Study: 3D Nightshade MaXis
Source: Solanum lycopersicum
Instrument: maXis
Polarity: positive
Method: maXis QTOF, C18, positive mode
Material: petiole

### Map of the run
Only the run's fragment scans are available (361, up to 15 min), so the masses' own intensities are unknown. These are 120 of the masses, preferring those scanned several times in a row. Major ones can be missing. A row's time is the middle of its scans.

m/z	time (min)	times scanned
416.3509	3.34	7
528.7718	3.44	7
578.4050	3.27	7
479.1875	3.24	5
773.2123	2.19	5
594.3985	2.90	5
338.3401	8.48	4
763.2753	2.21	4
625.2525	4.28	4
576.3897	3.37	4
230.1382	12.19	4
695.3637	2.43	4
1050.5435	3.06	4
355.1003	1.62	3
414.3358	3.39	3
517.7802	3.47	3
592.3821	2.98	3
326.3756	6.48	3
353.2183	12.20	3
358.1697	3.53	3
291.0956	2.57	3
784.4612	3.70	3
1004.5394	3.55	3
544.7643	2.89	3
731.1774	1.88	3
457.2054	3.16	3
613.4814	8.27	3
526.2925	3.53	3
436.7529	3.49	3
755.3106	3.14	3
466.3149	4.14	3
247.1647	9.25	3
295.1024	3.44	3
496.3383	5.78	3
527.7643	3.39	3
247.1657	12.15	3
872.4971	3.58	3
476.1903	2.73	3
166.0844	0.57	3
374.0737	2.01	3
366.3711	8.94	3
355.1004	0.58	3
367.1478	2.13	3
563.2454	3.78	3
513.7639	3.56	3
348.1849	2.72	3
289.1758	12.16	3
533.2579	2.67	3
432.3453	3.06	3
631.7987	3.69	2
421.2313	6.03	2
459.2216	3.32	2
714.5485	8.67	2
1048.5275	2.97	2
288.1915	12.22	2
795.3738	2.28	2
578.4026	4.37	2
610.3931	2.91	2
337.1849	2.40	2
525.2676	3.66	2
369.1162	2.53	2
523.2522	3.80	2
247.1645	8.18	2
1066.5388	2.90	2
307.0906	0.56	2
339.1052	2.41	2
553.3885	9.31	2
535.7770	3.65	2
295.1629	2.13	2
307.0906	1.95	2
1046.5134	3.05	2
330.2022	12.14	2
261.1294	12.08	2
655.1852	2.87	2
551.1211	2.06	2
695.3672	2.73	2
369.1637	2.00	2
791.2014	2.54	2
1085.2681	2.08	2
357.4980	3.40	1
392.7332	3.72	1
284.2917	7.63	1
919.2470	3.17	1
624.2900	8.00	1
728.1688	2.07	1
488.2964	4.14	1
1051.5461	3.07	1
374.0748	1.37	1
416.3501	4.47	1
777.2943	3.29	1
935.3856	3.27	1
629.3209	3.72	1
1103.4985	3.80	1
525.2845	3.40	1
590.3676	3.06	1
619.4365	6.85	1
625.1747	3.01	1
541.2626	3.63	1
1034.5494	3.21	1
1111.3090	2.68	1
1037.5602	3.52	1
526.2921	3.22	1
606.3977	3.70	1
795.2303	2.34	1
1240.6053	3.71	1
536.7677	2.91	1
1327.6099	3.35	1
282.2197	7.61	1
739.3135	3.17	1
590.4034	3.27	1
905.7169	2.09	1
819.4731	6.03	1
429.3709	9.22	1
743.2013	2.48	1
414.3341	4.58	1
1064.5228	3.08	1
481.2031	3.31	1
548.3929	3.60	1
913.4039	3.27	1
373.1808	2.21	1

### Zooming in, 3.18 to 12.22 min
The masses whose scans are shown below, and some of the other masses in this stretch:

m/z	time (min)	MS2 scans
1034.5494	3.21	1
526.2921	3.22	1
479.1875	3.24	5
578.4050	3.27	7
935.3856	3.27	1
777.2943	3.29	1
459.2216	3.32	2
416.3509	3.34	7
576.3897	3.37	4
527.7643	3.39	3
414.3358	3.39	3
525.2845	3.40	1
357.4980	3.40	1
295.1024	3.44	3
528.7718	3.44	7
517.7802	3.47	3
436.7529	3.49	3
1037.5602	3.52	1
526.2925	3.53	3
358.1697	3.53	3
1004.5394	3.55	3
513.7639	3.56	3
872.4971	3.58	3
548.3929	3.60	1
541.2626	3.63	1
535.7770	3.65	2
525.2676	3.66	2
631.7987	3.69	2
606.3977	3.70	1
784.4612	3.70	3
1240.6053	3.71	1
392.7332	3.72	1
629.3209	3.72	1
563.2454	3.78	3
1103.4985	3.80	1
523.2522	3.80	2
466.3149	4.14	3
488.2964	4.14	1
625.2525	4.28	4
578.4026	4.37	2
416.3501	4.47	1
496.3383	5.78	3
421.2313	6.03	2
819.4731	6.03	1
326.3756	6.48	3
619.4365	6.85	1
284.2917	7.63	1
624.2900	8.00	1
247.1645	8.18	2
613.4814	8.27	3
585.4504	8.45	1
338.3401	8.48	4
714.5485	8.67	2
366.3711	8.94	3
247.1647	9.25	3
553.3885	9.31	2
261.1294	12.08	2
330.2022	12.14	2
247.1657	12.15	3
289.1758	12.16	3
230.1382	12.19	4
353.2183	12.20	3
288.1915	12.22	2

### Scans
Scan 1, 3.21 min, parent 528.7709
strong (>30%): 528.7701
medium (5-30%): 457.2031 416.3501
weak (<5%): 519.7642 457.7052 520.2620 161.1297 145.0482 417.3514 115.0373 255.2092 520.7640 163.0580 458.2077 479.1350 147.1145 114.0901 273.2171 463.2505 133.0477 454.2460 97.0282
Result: Fragments with one fitting formula: 97.0282 C5H5O2+.

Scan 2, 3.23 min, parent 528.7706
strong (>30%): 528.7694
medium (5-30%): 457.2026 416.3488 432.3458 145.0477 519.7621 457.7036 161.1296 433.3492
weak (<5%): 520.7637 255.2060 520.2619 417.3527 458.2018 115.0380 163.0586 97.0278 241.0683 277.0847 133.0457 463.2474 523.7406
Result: Fragments with one fitting formula: 115.0380 C5H7O3+.

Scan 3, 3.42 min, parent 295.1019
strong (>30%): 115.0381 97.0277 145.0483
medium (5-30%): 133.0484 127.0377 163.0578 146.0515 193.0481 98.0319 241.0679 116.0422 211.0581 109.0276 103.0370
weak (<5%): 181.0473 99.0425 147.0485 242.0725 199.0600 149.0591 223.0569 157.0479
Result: Likely formula C11H18O9 ([M+H]+, ion C11H19O9+). Estimated probability 0.82.
Peaks:
241.0679 = C11H13O6+
211.0581 = C10H11O5+
193.0481 = C10H9O4+
181.0473 = C9H9O4+
163.0578 = C6H11O5+
145.0483 = C6H9O4+
133.0484 = C5H9O4+
127.0377 = C6H7O3+
115.0381 = C5H7O3+
109.0276 = C6H5O2+
103.0370 = C4H7O3+
99.0425 = C5H7O2+
97.0277 = C5H5O2+
Possible structures for C11H20O10 [M+H-H2O]+ (probability):
Vicianose, OC1COC(OCC2OC(O)C(O)C(O)C2O)C(O)C1O: 0.12
not listed: 0.88

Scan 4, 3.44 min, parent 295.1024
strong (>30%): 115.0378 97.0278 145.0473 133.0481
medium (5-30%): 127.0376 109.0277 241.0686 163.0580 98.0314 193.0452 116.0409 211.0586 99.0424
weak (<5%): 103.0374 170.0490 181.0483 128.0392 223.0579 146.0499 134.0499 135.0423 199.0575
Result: Likely formula C11H18O9 ([M+H]+, ion C11H19O9+). Estimated probability 0.82.
Peaks:
241.0686 = C11H13O6+
211.0586 = C10H11O5+
163.0580 = C6H11O5+
145.0473 = C6H9O4+
133.0481 = C5H9O4+
127.0376 = C6H7O3+
115.0378 = C5H7O3+
109.0277 = C6H5O2+
103.0374 = C4H7O3+
99.0424 = C5H7O2+
97.0278 = C5H5O2+
Possible structures for C11H20O10 [M+H-H2O]+ (probability):
Vicianose, OC1COC(OCC2OC(O)C(O)C(O)C2O)C(O)C1O: 0.12
not listed: 0.88

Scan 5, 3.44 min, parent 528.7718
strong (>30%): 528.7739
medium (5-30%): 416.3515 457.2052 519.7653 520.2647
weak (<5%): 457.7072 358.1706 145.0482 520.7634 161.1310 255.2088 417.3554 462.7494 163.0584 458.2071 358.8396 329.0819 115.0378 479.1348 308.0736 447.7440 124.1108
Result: Fragments with one fitting formula: 161.1310 C12H17+, 124.1108 C8H14N+, 115.0378 C5H7O3+.

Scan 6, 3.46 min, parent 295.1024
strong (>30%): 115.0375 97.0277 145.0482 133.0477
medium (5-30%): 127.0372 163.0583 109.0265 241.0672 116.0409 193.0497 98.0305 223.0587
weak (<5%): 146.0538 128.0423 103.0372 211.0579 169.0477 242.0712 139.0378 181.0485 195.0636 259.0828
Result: Likely formula C11H18O9 ([M+H]+, ion C11H19O9+). Estimated probability 0.82.
Peaks:
241.0672 = C11H13O6+
223.0587 = C11H11O5+
163.0583 = C6H11O5+
145.0482 = C6H9O4+
133.0477 = C5H9O4+
127.0372 = C6H7O3+
115.0375 = C5H7O3+
109.0265 = C6H5O2+
97.0277 = C5H5O2+
Possible structures for C11H20O10 [M+H-H2O]+ (probability):
Vicianose, OC1COC(OCC2OC(O)C(O)C(O)C2O)C(O)C1O: 0.12
not listed: 0.88

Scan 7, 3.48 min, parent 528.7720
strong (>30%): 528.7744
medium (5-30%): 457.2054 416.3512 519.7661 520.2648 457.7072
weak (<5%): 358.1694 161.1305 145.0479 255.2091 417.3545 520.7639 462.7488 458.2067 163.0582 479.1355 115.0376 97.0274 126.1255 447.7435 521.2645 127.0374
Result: Fragments with one fitting formula: 126.1255 C8H16N+, 115.0376 C5H7O3+.

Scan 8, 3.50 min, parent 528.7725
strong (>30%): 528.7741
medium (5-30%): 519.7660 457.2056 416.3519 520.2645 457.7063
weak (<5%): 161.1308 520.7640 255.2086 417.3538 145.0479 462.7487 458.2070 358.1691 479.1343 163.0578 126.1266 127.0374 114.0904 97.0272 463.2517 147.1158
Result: Fragments with one fitting formula: 161.1308 C12H17+, 147.1158 C11H15+, 126.1266 C8H16N+.

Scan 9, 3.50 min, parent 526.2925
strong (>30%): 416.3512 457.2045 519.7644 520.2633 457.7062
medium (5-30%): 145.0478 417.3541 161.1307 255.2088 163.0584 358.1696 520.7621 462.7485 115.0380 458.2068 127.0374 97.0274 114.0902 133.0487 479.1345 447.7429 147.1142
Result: Fragments with one fitting formula: 161.1307 C12H17+, 115.0380 C5H7O3+.

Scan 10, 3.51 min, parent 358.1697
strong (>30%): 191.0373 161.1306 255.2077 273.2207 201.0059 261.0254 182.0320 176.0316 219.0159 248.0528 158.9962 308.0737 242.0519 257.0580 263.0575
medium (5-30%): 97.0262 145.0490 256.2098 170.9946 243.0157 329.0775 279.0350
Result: Fragments with one fitting formula: 161.1306 C12H17+.

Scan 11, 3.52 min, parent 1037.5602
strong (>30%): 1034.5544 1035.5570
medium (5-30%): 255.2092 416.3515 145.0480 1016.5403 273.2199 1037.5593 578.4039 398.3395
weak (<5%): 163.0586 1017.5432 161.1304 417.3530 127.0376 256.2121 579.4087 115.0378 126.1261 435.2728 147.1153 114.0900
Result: Likely formula C49H81NO21 ([M+NH4]+, ion C49H85N2O21+).

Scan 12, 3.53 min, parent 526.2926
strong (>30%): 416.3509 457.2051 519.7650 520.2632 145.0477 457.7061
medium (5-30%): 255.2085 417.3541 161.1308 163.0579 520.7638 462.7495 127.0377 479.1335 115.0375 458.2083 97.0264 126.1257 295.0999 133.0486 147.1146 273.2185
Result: Fragments with one fitting formula: 161.1308 C12H17+, 126.1257 C8H16N+.

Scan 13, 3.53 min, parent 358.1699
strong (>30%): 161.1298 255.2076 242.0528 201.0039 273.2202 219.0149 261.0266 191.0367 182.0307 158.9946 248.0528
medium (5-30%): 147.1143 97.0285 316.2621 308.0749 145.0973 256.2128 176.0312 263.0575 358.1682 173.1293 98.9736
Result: Fragments with one fitting formula: 97.0285 C5H5O2+.

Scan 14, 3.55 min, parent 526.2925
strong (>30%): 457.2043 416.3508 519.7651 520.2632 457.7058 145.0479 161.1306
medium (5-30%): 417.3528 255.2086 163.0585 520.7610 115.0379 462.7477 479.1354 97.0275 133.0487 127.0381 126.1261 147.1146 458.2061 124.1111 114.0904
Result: Fragments with one fitting formula: 126.1261 C8H16N+, 124.1111 C8H14N+, 115.0379 C5H7O3+.

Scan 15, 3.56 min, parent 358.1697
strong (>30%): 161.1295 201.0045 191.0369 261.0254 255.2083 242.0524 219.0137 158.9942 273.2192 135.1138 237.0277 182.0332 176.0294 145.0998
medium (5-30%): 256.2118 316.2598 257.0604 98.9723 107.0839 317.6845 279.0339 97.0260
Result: Fragments with one fitting formula: 145.0998 C11H13+.

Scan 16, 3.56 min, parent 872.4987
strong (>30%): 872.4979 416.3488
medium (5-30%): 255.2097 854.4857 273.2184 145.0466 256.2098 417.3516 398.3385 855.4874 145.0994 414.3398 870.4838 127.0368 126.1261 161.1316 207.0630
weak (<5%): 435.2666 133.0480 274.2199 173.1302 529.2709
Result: Likely formula C44H73NO16 ([M+H]+, ion C44H74NO16+). Estimated probability 0.95.
Peaks:
872.4979 = C44H74NO16+ precursor
854.4857 = C44H72NO15+
416.3488 = C27H46NO2+
398.3385 = C27H44NO+
273.2184 = C19H29O+
255.2097 = C19H27+
207.0630 = C11H11O4+
173.1302 = C13H17+
161.1316 = C12H17+
145.0994 = C11H13+
133.0480 = C5H9O4+
127.0368 = C6H7O3+
126.1261 = C8H16N+
Possible structures for C44H73NO16 [M+H]+ (probability):
CC1CCC2(NC1)OC1CC3C4CCC5CC(OC6OC(CO)C(OC7OC(CO)C(O)C(O)C7OC7OCC(O)C(O)C7O)C(O)C6O)CCC5(C)C4CCC3(C)C1C2C: 0.07
CC1CCC2(NC1)OC1CC3C4CCC5CC(OC6OC(CO)C(O)C(OC7OCC(O)C(O)C7O)C6OC6OC(CO)C(O)C(O)C6O)CCC5(C)C4CCC3(C)C1C2C (in silico): 0.03
not listed: 0.90

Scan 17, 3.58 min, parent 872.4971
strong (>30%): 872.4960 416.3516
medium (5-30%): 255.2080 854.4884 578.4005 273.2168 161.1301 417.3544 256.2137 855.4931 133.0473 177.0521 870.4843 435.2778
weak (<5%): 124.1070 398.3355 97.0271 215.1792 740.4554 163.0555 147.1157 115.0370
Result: Likely formula C44H73NO16 ([M+H]+, ion C44H74NO16+). Estimated probability 0.95.
Peaks:
872.4960 = C44H74NO16+ precursor
854.4884 = C44H72NO15+
740.4554 = C39H66NO12+
578.4005 = C33H56NO7+
416.3516 = C27H46NO2+
273.2168 = C19H29O+
255.2080 = C19H27+
215.1792 = C16H23+
177.0521 = C10H9O3+
161.1301 = C12H17+
147.1157 = C11H15+
133.0473 = C5H9O4+
115.0370 = C5H7O3+
97.0271 = C5H5O2+
Possible structures for C44H73NO16 [M+H]+ (probability):
CC1CCC2(NC1)OC1CC3C4CCC5CC(OC6OC(CO)C(OC7OC(CO)C(O)C(O)C7OC7OCC(O)C(O)C7O)C(O)C6O)CCC5(C)C4CCC3(C)C1C2C: 0.07
CC1CCC2(NC1)OC1CC3C4CCC5CC(OC6OC(CO)C(O)C(OC7OCC(O)C(O)C7O)C6OC6OC(CO)C(O)C(O)C6O)CCC5(C)C4CCC3(C)C1C2C (in silico): 0.03
not listed: 0.90

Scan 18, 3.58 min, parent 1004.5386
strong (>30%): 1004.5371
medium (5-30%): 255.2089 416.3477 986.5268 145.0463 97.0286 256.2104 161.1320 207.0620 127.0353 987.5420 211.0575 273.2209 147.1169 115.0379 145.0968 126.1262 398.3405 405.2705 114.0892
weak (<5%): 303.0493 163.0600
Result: Likely formula C49H81NO20 ([M+H]+, ion C49H82NO20+). Estimated probability 0.89. Class: Steroids and steroid derivatives.
Peaks:
1004.5371 = C49H82NO20+ precursor
986.5268 = C49H80NO19+
416.3477 = C27H46NO2+
398.3405 = C27H44NO+
273.2209 = C19H29O+
255.2089 = C19H27+
211.0575 = C10H11O5+
207.0620 = C11H11O4+
161.1320 = C12H17+
126.1262 = C8H16N+
115.0379 = C5H7O3+
114.0892 = C6H12NO+
97.0286 = C5H5O2+

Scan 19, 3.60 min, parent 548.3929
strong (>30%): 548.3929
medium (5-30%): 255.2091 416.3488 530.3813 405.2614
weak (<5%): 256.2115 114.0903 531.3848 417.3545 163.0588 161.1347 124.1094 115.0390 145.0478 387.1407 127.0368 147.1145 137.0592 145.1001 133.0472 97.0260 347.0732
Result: Likely formula C32H53NO6 ([M+H]+, ion C32H54NO6+). Estimated probability 0.85.
Peaks:
548.3929 = C32H54NO6+ precursor
530.3813 = C32H52NO5+
416.3488 = C27H46NO2+
405.2614 = C24H37O5+
255.2091 = C19H27+
163.0588 = C6H11O5+
147.1145 = C11H15+
145.1001 = C11H13+
145.0478 = C6H9O4+
137.0592 = C8H9O2+
133.0472 = C5H9O4+
127.0368 = C6H7O3+
115.0390 = C5H7O3+
114.0903 = C6H12NO+
Possible structures for C32H53NO6 [M+H]+ (probability):
CC1CCC2(NC1)OC1CC3C4CCC5CC(OC6OCC(O)C(O)C6O)CCC5(C)C4CCC3(C)C1C2C (in silico): 0.17
not listed: 0.83

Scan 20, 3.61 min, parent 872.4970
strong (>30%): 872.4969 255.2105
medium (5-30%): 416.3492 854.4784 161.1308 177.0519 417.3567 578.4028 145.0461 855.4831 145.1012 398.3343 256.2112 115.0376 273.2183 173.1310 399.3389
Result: Likely formula C44H73NO16 ([M+H]+, ion C44H74NO16+). Estimated probability 0.95.
Peaks:
872.4969 = C44H74NO16+ precursor
854.4784 = C44H72NO15+
578.4028 = C33H56NO7+
416.3492 = C27H46NO2+
273.2183 = C19H29O+
255.2105 = C19H27+
177.0519 = C10H9O3+
173.1310 = C13H17+
161.1308 = C12H17+
145.1012 = C11H13+
115.0376 = C5H7O3+
Possible structures for C44H73NO16 [M+H]+ (probability):
CC1CCC2(NC1)OC1CC3C4CCC5CC(OC6OC(CO)C(OC7OC(CO)C(O)C(O)C7OC7OCC(O)C(O)C7O)C(O)C6O)CCC5(C)C4CCC3(C)C1C2C: 0.07
CC1CCC2(NC1)OC1CC3C4CCC5CC(OC6OC(CO)C(O)C(OC7OCC(O)C(O)C7O)C6OC6OC(CO)C(O)C(O)C6O)CCC5(C)C4CCC3(C)C1C2C (in silico): 0.03
not listed: 0.90

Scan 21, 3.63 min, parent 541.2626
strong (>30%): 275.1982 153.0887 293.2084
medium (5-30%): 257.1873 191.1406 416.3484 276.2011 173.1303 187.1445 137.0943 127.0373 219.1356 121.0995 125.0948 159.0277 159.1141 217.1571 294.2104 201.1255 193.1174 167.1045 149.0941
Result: Likely formula C27H40O11 ([M+H]+, ion C27H41O11+). Estimated probability 0.77.
Peaks:
293.2084 = C18H29O3+
275.1982 = C18H27O2+
257.1873 = C18H25O+
219.1356 = C14H19O2+
217.1571 = C15H21O+
201.1255 = C14H17O+
191.1406 = C13H19O+
173.1303 = C13H17+
167.1045 = C10H15O2+
159.1141 = C12H15+
159.0277 = C6H7O5+
153.0887 = C9H13O2+
149.0941 = C10H13O+
137.0943 = C9H13O+
127.0373 = C6H7O3+
125.0948 = C8H13O+
121.0995 = C9H13+

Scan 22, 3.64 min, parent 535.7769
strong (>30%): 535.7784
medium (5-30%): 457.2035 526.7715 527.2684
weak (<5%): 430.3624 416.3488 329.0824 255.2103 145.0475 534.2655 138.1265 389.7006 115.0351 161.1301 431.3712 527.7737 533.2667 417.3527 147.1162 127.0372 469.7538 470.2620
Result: Fragments with one fitting formula: 147.1162 C11H15+, 138.1265 C9H16N+.

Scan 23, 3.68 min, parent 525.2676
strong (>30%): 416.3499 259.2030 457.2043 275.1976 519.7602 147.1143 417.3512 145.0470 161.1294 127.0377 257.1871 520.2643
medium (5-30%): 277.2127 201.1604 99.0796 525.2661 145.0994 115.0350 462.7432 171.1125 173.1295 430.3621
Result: Neutral losses: C5H8 to 457.2043, C12H20O10 to 201.1604.

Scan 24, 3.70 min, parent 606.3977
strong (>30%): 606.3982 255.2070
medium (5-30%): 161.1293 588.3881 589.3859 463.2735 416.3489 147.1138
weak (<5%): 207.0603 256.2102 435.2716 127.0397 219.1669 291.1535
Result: Ion formula probably C34H56NO8+. This scan alone may not settle the call. Estimated probability 0.73.
Peaks:
606.3982 = C34H56NO8+ precursor
588.3881 = C34H54NO7+
435.2716 = C25H39O6+
416.3489 = C27H46NO2+
255.2070 = C19H27+

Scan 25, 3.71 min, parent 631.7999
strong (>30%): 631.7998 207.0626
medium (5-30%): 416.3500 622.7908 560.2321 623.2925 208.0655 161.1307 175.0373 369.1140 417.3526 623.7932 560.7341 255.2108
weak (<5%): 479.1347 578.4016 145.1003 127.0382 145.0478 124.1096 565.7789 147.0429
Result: Fragments with one fitting formula: 161.1307 C12H17+, 145.1003 C11H13+.

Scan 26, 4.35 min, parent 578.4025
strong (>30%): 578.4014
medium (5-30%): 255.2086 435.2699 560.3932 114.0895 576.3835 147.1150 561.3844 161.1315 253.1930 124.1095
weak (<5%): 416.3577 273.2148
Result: Likely formula C33H55NO7 ([M+H]+, ion C33H56NO7+). Estimated probability 0.91.
Peaks:
578.4014 = C33H56NO7+ precursor
560.3932 = C33H54NO6+
435.2699 = C25H39O6+
255.2086 = C19H27+
253.1930 = C19H25+
161.1315 = C12H17+
147.1150 = C11H15+
114.0895 = C6H12NO+
Possible structures for C33H55NO7 [M+H]+ (probability):
CC1CCC2(NC1)OC1CC3C4CCC5CC(OC6OC(CO)C(O)C(O)C6O)CCC5(C)C4CCC3(C)C1C2C: 0.46
Capsicastrine, CC1CCC(C(C)C2C(O)CC3C4CC=C5CC(OC6OC(CO)C(O)C(O)C6O)CCC5(C)C4CCC32C)NC1: 0.05
not listed: 0.49

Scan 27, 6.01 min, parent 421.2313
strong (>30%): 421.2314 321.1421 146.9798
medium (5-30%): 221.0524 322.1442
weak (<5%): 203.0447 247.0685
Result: The ion is C18H39NaO7P+. Estimated probability 1.00.
Peaks:
421.2314 = C18H39NaO7P+ precursor
321.1421 = C12H27NaO6P+
247.0685 = C8H17NaO5P+
221.0524 = C6H15NaO5P+
146.9798 = C2H5NaO4P+

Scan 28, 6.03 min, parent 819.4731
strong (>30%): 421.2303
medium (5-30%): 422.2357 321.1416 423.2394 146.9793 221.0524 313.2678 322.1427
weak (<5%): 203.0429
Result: The ion is C36H78NaO14P2+. Estimated probability 0.99.
Peaks:
221.0524 = C6H15NaO5P+

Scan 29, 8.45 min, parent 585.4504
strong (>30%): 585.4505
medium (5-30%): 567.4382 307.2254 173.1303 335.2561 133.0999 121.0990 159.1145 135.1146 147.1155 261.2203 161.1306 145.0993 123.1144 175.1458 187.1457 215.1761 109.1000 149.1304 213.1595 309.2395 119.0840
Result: The ion is C37H61O5+. Estimated probability 1.00.
Peaks:
585.4505 = C37H61O5+ precursor
567.4382 = C37H59O4+
335.2561 = C21H35O3+
309.2395 = C19H33O3+
307.2254 = C19H31O3+
261.2203 = C18H29O+
215.1761 = C16H23+
187.1457 = C14H19+
175.1458 = C13H19+
173.1303 = C13H17+
161.1306 = C12H17+
159.1145 = C12H15+
149.1304 = C11H17+
147.1155 = C11H15+
145.0993 = C11H13+
135.1146 = C10H15+
133.0999 = C10H13+
123.1144 = C9H15+
121.0990 = C9H13+
119.0840 = C9H11+
109.1000 = C8H13+

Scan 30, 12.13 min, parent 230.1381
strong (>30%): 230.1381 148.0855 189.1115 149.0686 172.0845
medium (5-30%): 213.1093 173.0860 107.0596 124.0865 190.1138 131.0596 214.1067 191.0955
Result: The ion is C12H16N5+. Estimated probability 1.00.
Peaks:
230.1381 = C12H16N5+ precursor
214.1067 = C11H12N5+
189.1115 = C10H13N4+
172.0845 = C10H10N3+
148.0855 = C8H10N3+
131.0596 = C8H7N2+
124.0865 = C6H10N3+
107.0596 = C6H7N2+

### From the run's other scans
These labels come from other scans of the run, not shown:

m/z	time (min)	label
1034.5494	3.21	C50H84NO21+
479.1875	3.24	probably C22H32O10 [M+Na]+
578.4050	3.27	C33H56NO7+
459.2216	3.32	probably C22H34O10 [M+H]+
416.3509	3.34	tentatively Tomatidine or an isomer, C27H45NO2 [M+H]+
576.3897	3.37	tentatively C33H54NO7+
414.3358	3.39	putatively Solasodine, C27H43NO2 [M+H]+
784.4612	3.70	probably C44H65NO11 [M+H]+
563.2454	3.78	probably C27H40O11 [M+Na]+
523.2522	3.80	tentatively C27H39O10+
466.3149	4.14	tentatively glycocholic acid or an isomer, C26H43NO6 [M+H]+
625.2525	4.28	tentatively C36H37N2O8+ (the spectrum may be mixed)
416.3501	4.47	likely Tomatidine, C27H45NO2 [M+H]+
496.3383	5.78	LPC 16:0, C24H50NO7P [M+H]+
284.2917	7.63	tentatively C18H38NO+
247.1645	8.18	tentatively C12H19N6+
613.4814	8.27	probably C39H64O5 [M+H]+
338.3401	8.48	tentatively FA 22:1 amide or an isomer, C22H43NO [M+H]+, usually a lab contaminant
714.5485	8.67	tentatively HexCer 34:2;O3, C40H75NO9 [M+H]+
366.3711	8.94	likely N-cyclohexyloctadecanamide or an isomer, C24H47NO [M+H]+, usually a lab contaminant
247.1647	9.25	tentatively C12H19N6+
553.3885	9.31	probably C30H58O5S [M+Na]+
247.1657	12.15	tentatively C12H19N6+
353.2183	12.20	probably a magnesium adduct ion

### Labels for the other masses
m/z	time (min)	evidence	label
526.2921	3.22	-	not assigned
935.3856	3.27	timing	probably [2M+Na]+ of the molecule that gives 479.1875 (C22H32O10)
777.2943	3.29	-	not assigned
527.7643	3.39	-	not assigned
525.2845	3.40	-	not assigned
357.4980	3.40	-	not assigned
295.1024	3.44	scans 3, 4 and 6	probably C11H18O9 [M+H]+
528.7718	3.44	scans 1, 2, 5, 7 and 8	not assigned
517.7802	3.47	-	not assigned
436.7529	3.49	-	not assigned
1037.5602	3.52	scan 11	probably C49H81NO21 [M+NH4]+
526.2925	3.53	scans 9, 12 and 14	not assigned
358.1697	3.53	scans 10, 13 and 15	not assigned
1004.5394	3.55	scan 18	probably C49H81NO20 [M+H]+
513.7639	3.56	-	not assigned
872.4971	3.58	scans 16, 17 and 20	probably C44H73NO16 [M+H]+
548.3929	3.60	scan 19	probably C32H53NO6 [M+H]+
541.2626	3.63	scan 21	probably C27H40O11 [M+H]+
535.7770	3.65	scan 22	not assigned
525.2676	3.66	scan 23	not assigned
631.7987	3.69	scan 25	not assigned
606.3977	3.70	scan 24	tentatively C34H56NO8+
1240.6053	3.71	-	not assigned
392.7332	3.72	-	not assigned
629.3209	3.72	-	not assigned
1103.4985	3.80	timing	probably [2M+Na]+ of the molecule that gives 563.2454 (C27H40O11)
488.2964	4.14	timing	probably [M+Na]+ of the molecule that gives 466.3149 (tentatively glycocholic acid or an isomer)
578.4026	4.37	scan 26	probably C33H55NO7 [M+H]+
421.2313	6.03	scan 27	C18H39NaO7P+
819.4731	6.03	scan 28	C36H78NaO14P2+
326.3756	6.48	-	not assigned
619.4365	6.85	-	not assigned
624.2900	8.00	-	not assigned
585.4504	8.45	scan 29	C37H61O5+
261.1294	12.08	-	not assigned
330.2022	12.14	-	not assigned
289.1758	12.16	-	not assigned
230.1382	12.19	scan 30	C12H16N5+
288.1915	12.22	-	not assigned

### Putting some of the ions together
- At 3.24 min, 2 masses probably come from one molecule, C22H32O10: 479.1875 [M+Na]+ and 935.3856 [2M+Na]+.
- At 3.78 min, 2 masses probably come from one molecule, C27H40O11: 563.2454 [M+Na]+ and 1103.4985 [2M+Na]+.
- At 4.14 min, 2 masses probably come from one molecule, tentatively glycocholic acid or an isomer (C26H43NO6): 466.3149 [M+H]+ and 488.2964 [M+Na]+.